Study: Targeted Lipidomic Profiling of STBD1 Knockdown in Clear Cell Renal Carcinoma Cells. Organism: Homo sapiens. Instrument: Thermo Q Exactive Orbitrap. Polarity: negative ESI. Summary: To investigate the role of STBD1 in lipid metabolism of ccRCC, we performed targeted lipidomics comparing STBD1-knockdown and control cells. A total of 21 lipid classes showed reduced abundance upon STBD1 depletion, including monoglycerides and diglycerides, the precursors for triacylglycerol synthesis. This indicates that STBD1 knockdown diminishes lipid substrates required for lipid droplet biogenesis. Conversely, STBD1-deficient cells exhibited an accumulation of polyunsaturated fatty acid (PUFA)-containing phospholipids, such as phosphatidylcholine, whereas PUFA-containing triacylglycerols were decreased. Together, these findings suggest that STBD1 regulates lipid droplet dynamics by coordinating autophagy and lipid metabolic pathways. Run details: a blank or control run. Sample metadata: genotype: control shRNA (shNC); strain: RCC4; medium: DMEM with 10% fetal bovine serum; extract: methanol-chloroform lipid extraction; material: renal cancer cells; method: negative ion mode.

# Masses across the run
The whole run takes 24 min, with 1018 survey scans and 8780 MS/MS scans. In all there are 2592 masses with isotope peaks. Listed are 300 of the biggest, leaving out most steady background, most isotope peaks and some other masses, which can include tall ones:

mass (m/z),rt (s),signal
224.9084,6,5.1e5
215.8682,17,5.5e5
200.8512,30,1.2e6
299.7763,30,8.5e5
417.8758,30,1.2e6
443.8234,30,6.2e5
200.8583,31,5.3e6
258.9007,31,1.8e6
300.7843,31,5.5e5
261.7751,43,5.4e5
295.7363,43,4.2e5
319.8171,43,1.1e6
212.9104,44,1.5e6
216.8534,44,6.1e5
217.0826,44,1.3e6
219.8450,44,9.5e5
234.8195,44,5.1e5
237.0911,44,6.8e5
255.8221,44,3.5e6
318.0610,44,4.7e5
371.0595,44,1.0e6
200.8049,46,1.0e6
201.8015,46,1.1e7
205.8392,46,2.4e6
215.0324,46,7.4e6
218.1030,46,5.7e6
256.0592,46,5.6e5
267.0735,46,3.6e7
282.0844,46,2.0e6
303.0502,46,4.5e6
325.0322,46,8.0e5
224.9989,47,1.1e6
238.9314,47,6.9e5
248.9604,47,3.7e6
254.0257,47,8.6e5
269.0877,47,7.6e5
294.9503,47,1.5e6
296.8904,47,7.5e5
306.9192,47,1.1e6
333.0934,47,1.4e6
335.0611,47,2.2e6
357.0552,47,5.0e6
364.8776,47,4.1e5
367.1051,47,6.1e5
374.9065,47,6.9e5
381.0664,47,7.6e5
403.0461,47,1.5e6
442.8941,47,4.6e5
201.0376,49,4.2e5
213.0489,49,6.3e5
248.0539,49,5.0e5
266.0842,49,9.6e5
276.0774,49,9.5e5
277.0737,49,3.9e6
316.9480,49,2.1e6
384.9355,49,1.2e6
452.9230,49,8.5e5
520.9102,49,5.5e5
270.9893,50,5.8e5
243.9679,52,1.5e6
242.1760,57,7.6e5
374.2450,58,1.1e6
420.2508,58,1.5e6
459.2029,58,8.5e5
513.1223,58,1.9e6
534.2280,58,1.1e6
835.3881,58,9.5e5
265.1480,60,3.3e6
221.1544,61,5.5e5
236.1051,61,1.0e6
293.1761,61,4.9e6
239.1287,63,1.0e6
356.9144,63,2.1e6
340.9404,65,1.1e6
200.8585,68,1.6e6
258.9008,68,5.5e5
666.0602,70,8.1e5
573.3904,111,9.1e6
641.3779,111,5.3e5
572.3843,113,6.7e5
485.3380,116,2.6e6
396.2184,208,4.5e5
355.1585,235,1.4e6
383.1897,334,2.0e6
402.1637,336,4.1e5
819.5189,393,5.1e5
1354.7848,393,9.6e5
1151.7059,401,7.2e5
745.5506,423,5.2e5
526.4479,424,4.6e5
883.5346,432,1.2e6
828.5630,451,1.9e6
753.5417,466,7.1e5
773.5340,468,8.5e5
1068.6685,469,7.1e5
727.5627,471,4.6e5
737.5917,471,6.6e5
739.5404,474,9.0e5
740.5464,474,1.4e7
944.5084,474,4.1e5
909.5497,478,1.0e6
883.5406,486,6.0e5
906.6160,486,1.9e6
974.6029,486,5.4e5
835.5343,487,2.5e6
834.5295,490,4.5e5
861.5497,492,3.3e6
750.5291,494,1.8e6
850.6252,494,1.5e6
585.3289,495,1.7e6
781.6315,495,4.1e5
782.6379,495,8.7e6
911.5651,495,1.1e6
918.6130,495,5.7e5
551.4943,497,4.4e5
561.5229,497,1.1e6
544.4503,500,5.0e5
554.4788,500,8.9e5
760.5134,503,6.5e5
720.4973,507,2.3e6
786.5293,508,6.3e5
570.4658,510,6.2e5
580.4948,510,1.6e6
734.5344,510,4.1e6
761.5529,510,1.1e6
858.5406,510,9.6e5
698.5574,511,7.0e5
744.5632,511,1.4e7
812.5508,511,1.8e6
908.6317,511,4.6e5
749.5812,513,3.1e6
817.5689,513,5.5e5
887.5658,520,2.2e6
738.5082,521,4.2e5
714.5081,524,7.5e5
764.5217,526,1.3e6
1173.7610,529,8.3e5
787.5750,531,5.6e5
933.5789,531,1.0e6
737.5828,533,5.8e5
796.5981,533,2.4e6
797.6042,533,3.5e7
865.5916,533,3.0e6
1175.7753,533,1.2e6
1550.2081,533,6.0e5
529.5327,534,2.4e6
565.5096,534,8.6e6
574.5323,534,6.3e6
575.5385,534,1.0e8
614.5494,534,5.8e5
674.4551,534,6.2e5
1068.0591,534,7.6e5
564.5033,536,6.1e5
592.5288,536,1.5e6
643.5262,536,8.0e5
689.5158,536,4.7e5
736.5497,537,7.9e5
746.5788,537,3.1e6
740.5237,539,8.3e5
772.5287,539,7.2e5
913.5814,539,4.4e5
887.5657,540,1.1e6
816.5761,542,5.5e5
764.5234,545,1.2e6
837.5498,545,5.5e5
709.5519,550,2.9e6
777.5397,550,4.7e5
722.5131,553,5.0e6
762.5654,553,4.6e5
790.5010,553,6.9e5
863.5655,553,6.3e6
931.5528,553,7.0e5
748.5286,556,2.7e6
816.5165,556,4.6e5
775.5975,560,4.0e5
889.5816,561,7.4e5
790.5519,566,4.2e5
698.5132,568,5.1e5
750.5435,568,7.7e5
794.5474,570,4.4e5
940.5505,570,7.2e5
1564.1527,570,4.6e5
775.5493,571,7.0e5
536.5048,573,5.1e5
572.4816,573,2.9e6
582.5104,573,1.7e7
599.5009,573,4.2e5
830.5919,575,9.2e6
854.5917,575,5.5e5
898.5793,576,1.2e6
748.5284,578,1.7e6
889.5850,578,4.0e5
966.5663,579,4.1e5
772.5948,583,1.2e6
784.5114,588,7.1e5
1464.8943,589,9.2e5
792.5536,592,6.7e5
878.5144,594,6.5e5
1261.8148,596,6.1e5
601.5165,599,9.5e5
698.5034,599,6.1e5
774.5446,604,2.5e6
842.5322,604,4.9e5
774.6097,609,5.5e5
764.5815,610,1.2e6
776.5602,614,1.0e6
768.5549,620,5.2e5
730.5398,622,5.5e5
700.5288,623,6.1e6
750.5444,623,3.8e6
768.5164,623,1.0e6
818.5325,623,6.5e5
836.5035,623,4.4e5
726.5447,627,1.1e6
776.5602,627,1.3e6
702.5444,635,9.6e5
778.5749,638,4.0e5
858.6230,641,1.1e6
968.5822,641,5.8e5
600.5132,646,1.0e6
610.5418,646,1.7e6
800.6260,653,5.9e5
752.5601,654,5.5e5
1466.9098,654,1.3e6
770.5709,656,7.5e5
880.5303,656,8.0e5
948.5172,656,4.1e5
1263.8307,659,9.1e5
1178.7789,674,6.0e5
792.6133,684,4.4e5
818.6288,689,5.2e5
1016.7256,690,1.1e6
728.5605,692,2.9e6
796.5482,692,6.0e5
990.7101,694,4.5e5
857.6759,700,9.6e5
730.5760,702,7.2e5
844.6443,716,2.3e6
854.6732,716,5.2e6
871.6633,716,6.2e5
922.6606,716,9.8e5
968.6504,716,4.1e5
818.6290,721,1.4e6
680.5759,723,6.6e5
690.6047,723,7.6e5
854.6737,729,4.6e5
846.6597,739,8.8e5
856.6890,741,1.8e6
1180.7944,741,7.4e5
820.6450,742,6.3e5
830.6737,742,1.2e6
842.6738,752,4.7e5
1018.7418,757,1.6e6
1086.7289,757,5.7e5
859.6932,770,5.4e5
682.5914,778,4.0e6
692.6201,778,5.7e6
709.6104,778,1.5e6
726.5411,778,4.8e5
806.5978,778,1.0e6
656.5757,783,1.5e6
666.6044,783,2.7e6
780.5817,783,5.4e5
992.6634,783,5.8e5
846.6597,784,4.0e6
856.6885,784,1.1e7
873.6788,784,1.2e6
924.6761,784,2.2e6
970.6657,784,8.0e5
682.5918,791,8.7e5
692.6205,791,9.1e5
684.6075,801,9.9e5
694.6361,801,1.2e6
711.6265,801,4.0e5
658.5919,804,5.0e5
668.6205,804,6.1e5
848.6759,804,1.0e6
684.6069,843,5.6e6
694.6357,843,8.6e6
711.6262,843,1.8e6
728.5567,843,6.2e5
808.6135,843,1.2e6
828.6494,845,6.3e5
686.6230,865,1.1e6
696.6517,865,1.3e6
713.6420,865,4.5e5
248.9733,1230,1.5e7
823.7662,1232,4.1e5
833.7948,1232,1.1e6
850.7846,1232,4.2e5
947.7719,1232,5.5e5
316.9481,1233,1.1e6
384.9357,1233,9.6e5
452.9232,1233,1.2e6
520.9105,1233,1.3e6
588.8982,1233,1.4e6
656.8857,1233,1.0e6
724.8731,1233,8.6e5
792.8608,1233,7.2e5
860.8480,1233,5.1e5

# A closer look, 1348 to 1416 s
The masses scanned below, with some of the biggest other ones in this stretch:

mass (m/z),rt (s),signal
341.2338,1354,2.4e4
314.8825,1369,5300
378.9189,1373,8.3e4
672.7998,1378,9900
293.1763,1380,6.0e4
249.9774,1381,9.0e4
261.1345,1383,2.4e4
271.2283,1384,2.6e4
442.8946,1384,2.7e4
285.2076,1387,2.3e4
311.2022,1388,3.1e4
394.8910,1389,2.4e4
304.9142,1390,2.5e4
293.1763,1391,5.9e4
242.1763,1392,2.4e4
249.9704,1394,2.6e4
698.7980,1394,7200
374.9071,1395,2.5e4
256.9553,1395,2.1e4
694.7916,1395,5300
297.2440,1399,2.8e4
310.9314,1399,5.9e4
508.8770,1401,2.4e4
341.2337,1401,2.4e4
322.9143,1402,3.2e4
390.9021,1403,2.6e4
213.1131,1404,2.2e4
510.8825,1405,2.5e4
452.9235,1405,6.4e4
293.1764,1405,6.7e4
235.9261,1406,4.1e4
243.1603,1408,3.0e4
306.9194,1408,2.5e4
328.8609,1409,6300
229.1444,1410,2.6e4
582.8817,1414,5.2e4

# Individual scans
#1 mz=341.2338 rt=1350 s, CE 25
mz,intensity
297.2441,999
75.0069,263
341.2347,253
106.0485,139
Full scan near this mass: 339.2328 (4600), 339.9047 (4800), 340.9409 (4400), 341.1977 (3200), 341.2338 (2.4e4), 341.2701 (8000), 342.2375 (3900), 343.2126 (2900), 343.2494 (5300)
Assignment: Ion formula C19H33O5-; adduct and structure open.
Assigned peaks: 297.2441 C18H33O3- (CO2 lost); 341.2347 precursor

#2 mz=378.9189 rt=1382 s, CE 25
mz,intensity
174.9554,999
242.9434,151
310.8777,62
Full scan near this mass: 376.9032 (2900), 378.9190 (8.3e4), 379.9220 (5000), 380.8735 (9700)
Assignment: Likely inorganic or metal-containing ion.

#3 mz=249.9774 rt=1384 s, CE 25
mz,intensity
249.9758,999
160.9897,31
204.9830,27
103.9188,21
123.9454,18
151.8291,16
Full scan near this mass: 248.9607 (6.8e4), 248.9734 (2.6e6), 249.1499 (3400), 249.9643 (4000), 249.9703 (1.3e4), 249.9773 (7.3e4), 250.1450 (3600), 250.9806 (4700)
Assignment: Likely inorganic or metal-containing ion.

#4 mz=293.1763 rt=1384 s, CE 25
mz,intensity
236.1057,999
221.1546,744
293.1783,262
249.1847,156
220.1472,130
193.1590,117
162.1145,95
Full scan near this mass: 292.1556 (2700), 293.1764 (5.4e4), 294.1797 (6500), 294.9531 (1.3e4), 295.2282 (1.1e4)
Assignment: C17H25O4-; most likely C17H26O4 as [M-H]-. No structure assigned.
Assigned peaks: 193.1590 C13H21O-; 220.1472 C14H20O2-•; 221.1546 C14H21O2- (C3H4O2 lost); 236.1057 C13H16O4-•; 293.1783 precursor
Possible structures for C17H26O4 [M-H]- (probability): CC(C)(C)C1=CC(O)(CCC(=O)O)C=C(C(C)(C)C)C1=O 36%; CCOC(=O)C1=CC(O)(C(C)(C)C)C(=O)C(C(C)(C)C)=C1 4%; (3,5-ditert-butyl-4-hydroxyphenyl) 3-hydroxypropanoate, CC(C)(C)c1cc(OC(=O)CCO)cc(C(C)(C)C)c1O 4%; other 56%

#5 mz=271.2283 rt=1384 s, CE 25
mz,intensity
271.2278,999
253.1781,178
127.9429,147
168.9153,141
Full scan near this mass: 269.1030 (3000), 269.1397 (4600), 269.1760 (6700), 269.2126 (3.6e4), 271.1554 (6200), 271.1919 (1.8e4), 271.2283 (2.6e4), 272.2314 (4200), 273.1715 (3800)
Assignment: Tentative composition C16H31O3-. This scan alone may not settle the call.

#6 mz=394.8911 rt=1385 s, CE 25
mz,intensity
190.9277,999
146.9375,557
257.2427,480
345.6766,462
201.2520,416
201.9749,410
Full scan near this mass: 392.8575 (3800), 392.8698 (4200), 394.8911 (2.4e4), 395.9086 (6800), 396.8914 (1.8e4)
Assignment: Likely inorganic or metal-containing ion.

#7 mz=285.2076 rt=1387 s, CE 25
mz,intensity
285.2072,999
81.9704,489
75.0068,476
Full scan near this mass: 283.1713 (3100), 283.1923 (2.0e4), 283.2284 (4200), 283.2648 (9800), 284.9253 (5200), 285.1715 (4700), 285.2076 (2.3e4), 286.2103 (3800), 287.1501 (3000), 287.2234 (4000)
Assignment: Tentative composition C16H29O4-. This scan alone may not settle the call.

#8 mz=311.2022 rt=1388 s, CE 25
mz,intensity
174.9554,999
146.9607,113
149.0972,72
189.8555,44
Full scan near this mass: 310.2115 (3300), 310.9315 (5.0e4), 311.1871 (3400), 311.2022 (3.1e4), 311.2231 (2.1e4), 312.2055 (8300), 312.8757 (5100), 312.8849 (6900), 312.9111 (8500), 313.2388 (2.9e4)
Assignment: Tentative composition C21H27O2-. Some main peaks are unassigned, so the spectrum may be mixed. The spectrum may be mixed.

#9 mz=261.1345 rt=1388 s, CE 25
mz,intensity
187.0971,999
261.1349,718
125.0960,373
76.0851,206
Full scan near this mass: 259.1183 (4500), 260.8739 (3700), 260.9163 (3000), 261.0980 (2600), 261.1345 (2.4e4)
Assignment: Ion formula C12H21O6-; adduct and structure open.
Assigned peaks: 187.0971 C9H15O4- (C3H6O2 lost); 261.1349 precursor

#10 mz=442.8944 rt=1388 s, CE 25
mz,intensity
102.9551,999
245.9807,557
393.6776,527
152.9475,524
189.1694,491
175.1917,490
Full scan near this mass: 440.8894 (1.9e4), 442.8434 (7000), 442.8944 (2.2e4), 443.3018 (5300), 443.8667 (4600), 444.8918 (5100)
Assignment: Likely inorganic or metal-containing ion.

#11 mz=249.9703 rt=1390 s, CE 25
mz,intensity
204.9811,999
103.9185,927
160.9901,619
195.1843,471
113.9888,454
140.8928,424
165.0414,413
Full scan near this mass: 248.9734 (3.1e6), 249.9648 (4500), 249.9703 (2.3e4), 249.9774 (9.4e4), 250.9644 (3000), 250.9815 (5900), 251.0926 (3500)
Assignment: Likely inorganic or metal-containing ion. This scan alone may not settle the call. The spectrum may be mixed.

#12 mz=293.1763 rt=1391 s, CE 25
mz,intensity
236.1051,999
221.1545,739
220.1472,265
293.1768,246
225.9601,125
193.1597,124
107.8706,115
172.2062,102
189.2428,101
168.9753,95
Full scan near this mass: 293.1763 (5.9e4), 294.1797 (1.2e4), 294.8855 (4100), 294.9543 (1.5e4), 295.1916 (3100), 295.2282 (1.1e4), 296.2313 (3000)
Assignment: C17H25O4-; most likely C17H26O4 as [M-H]-. No structure assigned.
Assigned peaks: 193.1597 C13H21O-; 220.1472 C14H20O2-•; 221.1545 C14H21O2- (C3H4O2 lost); 236.1051 C13H16O4-•; 293.1768 precursor
Possible structures for C17H26O4 [M-H]- (probability): CC(C)(C)C1=CC(O)(CCC(=O)O)C=C(C(C)(C)C)C1=O 36%; CCOC(=O)C1=CC(O)(C(C)(C)C)C(=O)C(C(C)(C)C)=C1 4%; (3,5-ditert-butyl-4-hydroxyphenyl) 3-hydroxypropanoate, CC(C)(C)c1cc(OC(=O)CCO)cc(C(C)(C)C)c1O 4%; other 56%

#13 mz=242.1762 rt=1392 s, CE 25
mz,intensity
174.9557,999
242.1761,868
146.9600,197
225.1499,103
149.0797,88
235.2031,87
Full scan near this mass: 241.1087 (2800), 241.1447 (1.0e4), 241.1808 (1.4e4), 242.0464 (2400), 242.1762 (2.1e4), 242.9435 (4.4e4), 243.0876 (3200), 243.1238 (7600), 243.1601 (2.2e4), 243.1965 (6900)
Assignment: Tentative composition C13H24NO3-. This spectrum alone may not be enough to confirm it. Some main peaks are unassigned, so the spectrum may be mixed.

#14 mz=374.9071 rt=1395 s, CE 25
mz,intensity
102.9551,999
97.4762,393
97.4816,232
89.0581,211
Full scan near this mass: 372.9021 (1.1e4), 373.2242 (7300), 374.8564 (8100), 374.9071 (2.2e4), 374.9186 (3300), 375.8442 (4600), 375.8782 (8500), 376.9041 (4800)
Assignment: Likely salt cluster ion: C5H5O10ClNa5-. This scan alone may not settle the call.

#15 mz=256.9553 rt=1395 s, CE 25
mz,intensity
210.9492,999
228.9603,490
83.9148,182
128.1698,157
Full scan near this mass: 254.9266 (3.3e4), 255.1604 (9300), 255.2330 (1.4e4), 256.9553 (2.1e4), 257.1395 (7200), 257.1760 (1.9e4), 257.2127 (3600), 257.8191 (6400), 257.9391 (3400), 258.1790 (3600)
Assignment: Likely inorganic or metal-containing ion. The spectrum may be mixed.

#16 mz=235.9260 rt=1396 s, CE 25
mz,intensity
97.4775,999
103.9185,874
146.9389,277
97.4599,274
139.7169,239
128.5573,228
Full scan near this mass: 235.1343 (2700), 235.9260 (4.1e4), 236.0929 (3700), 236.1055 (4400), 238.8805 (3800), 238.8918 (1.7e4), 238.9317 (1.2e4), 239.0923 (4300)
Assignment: Likely inorganic or metal-containing ion. This scan alone may not settle the call.

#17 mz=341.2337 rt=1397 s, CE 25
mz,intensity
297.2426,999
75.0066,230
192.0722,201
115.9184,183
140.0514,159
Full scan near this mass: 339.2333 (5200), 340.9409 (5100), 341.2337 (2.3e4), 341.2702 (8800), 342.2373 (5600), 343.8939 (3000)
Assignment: Tentative composition C19H33O5-.
Assigned peaks: 297.2426 C18H33O3- (CO2 lost)

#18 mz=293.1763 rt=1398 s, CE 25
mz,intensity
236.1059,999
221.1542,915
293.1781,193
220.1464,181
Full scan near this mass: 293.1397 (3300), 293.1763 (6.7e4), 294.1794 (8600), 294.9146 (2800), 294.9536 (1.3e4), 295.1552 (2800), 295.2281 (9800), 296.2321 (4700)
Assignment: C17H25O4-; most likely C17H26O4 as [M-H]-. No structure assigned.
Assigned peaks: 220.1464 C14H20O2-•; 221.1542 C14H21O2- (C3H4O2 lost); 236.1059 C13H16O4-•; 293.1781 precursor
Possible structures for C17H26O4 [M-H]- (probability): CC(C)(C)C1=CC(O)(CCC(=O)O)C=C(C(C)(C)C)C1=O 37%; CCOC(=O)C1=CC(O)(C(C)(C)C)C(=O)C(C(C)(C)C)=C1 4%; (3,5-ditert-butyl-4-hydroxyphenyl) 3-hydroxypropanoate, CC(C)(C)c1cc(OC(=O)CCO)cc(C(C)(C)C)c1O 4%; other 55%

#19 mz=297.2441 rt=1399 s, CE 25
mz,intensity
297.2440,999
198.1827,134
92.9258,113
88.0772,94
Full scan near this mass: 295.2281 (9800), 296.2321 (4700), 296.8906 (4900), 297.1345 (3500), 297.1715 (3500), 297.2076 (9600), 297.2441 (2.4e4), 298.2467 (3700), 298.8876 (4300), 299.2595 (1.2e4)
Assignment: Tentative composition C18H33O3-. This scan alone may not settle the call.

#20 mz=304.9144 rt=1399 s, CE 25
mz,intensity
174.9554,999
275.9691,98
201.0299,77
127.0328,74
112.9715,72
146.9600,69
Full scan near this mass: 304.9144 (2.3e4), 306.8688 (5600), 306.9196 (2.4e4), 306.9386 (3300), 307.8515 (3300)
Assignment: Likely inorganic or metal-containing ion.

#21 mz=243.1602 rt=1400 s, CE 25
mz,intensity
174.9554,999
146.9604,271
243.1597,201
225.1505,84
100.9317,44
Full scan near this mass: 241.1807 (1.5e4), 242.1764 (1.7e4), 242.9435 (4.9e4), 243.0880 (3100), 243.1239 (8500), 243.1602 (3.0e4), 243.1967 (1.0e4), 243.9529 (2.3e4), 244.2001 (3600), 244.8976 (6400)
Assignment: Tentative composition C13H23O4-. Some main peaks are unassigned, so the spectrum may be mixed. The spectrum may be mixed.

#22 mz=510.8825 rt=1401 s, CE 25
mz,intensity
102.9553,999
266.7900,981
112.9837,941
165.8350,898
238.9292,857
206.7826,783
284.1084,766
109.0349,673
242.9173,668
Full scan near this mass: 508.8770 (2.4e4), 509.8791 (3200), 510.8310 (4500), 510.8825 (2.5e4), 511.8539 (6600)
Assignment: Likely inorganic or metal-containing ion.

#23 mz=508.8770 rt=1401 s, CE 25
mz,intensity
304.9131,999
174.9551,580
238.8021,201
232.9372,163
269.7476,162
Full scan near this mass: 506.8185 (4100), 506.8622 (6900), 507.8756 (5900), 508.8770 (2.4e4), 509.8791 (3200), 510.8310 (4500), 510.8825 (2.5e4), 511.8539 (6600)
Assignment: Likely inorganic or metal-containing ion.

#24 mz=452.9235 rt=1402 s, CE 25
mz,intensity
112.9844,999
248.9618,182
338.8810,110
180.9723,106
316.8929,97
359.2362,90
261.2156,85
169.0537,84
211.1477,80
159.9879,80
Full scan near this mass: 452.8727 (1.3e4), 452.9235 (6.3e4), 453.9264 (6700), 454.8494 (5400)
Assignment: Likely inorganic or metal-containing ion.

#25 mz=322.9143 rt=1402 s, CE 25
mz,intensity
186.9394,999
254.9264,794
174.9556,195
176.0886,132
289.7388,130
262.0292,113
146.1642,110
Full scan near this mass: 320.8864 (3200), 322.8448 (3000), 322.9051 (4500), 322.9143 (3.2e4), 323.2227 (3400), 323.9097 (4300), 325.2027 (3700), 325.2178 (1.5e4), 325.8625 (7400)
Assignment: Likely salt cluster ion: C2H6O7F3Na2K2-.

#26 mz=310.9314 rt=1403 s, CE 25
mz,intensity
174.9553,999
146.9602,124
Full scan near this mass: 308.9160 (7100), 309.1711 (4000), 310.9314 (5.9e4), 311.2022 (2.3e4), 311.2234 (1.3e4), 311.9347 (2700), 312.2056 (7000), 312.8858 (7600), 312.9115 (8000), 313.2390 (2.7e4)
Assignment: Likely inorganic or metal-containing ion.

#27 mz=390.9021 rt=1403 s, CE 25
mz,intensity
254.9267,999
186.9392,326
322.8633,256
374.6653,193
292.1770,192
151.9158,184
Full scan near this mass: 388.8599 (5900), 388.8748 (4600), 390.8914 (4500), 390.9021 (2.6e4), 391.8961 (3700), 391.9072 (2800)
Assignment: Likely salt cluster ion: C2H7N2O13Na2K2-.

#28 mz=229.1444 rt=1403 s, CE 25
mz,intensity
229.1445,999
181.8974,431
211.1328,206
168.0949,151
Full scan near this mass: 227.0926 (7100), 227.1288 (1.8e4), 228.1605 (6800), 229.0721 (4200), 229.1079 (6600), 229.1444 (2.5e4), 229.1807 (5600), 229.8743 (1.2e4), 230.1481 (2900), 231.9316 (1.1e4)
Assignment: Ion formula C12H21O4-; adduct and structure open. This scan alone may not settle the call.

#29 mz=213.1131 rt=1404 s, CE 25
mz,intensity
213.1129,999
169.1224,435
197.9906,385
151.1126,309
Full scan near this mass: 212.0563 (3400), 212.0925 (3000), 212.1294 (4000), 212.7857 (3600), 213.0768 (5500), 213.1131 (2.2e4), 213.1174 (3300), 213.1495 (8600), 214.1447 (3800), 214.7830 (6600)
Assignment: Ion formula C11H17O4-; adduct and structure open.
Assigned peaks: 151.1126 C10H15O- (CH2O3 lost); 169.1224 C10H17O2- (CO2 lost); 213.1129 precursor

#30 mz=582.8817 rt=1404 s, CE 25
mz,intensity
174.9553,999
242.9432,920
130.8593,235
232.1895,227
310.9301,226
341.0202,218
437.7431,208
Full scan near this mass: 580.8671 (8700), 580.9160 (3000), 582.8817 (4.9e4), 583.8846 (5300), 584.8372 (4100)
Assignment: Likely inorganic or metal-containing ion. This scan alone may not settle the call.

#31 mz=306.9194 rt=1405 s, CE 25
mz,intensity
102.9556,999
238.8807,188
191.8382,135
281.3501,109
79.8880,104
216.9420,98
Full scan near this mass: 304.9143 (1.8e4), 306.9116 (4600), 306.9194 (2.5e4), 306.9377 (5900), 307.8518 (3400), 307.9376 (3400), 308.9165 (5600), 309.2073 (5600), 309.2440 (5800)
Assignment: Likely inorganic or metal-containing ion.

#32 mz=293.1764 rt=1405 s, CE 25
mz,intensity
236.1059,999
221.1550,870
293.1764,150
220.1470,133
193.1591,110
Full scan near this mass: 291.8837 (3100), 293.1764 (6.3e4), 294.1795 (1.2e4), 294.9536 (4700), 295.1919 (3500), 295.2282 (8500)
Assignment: C17H25O4-; most likely C17H26O4 as [M-H]-. No structure assigned.
Assigned peaks: 193.1591 C13H21O-; 220.1470 C14H20O2-•; 221.1550 C14H21O2- (C3H4O2 lost); 236.1059 C13H16O4-•; 293.1764 precursor
Possible structures for C17H26O4 [M-H]- (probability): CC(C)(C)C1=CC(O)(CCC(=O)O)C=C(C(C)(C)C)C1=O 37%; CCOC(=O)C1=CC(O)(C(C)(C)C)C(=O)C(C(C)(C)C)=C1 4%; (3,5-ditert-butyl-4-hydroxyphenyl) 3-hydroxypropanoate, CC(C)(C)c1cc(OC(=O)CCO)cc(C(C)(C)C)c1O 4%; other 55%

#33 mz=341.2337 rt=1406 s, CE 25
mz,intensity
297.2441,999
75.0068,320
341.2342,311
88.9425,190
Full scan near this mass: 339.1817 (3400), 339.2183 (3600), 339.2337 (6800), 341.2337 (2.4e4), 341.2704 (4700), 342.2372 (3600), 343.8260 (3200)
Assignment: Ion formula C19H33O5-; adduct and structure open.
Assigned peaks: 297.2441 C18H33O3- (CO2 lost); 341.2342 precursor

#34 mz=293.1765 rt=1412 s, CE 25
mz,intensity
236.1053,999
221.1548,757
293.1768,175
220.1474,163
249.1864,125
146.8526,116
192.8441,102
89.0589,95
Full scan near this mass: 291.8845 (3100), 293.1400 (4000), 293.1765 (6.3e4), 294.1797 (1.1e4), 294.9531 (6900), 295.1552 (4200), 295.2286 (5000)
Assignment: C17H25O4-; most likely C17H26O4 as [M-H]-. No structure assigned.
Assigned peaks: 220.1474 C14H20O2-•; 221.1548 C14H21O2- (C3H4O2 lost); 236.1053 C13H16O4-•; 249.1864 C16H25O2- (CO2 lost); 293.1768 precursor
Possible structures for C17H26O4 [M-H]- (probability): CC(C)(C)C1=CC(O)(CCC(=O)O)C=C(C(C)(C)C)C1=O 36%; CCOC(=O)C1=CC(O)(C(C)(C)C)C(=O)C(C(C)(C)C)=C1 4%; (3,5-ditert-butyl-4-hydroxyphenyl) 3-hydroxypropanoate, CC(C)(C)c1cc(OC(=O)CCO)cc(C(C)(C)C)c1O 4%; other 56%

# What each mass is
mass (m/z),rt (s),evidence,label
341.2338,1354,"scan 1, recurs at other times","C19H33O5- (perhaps background, or a peak's tail)"
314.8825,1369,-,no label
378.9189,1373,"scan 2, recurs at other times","probably an inorganic or metal-containing ion (perhaps background, or a peak's tail)"
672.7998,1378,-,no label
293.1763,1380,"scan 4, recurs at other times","probably C17H26O4 [M-H]- (perhaps background, or a peak's tail)"
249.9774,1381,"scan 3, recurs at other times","probably an inorganic or metal-containing ion (perhaps background, or a peak's tail)"
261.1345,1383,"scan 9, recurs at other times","C12H21O6- (perhaps background, or a peak's tail)"
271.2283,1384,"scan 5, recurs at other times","tentatively C16H31O3- (perhaps background, or a peak's tail)"
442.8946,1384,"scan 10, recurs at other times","probably an inorganic or metal-containing ion (perhaps background, or a peak's tail)"
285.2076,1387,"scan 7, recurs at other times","tentatively C16H29O4- (perhaps background, or a peak's tail)"
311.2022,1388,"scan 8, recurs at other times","tentatively C21H27O2- (the spectrum may be mixed) (perhaps background, or a peak's tail)"
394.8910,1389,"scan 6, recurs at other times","probably an inorganic or metal-containing ion (perhaps background, or a peak's tail)"
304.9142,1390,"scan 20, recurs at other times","probably an inorganic or metal-containing ion (perhaps background, or a peak's tail)"
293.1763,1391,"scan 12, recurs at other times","probably C17H26O4 [M-H]- (perhaps background, or a peak's tail)"
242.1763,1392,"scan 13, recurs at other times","tentatively C13H24NO3- (the spectrum may be mixed) (perhaps background, or a peak's tail)"
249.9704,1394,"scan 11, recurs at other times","probably an inorganic or metal-containing ion (perhaps background, or a peak's tail)"
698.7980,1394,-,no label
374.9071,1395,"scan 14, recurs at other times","probably a salt cluster ion (perhaps background, or a peak's tail)"
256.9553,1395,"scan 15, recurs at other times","probably an inorganic or metal-containing ion (perhaps background, or a peak's tail)"
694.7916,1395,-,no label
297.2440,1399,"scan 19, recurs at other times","tentatively C18H33O3- (perhaps background, or a peak's tail)"
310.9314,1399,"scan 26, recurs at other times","probably an inorganic or metal-containing ion (perhaps background, or a peak's tail)"
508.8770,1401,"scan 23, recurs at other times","probably an inorganic or metal-containing ion (perhaps background, or a peak's tail)"
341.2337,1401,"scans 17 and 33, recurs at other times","tentatively C19H33O5- (perhaps background, or a peak's tail)"
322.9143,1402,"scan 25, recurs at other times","probably a salt cluster ion (perhaps background, or a peak's tail)"
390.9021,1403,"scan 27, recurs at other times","probably a salt cluster ion (perhaps background, or a peak's tail)"
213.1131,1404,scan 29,C11H17O4-
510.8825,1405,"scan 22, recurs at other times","probably an inorganic or metal-containing ion (perhaps background, or a peak's tail)"
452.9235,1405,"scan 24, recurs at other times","probably an inorganic or metal-containing ion (perhaps background, or a peak's tail)"
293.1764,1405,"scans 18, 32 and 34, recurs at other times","probably C17H26O4 [M-H]- (perhaps background, or a peak's tail)"
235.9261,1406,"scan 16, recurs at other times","probably an inorganic or metal-containing ion (perhaps background, or a peak's tail)"
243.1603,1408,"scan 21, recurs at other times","tentatively C13H23O4- (the spectrum may be mixed) (perhaps background, or a peak's tail)"
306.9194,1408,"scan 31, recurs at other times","probably an inorganic or metal-containing ion (perhaps background, or a peak's tail)"
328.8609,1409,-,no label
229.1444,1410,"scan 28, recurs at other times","probably C12H21O4- (perhaps background, or a peak's tail)"
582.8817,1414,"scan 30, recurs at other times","probably an inorganic or metal-containing ion (perhaps background, or a peak's tail)"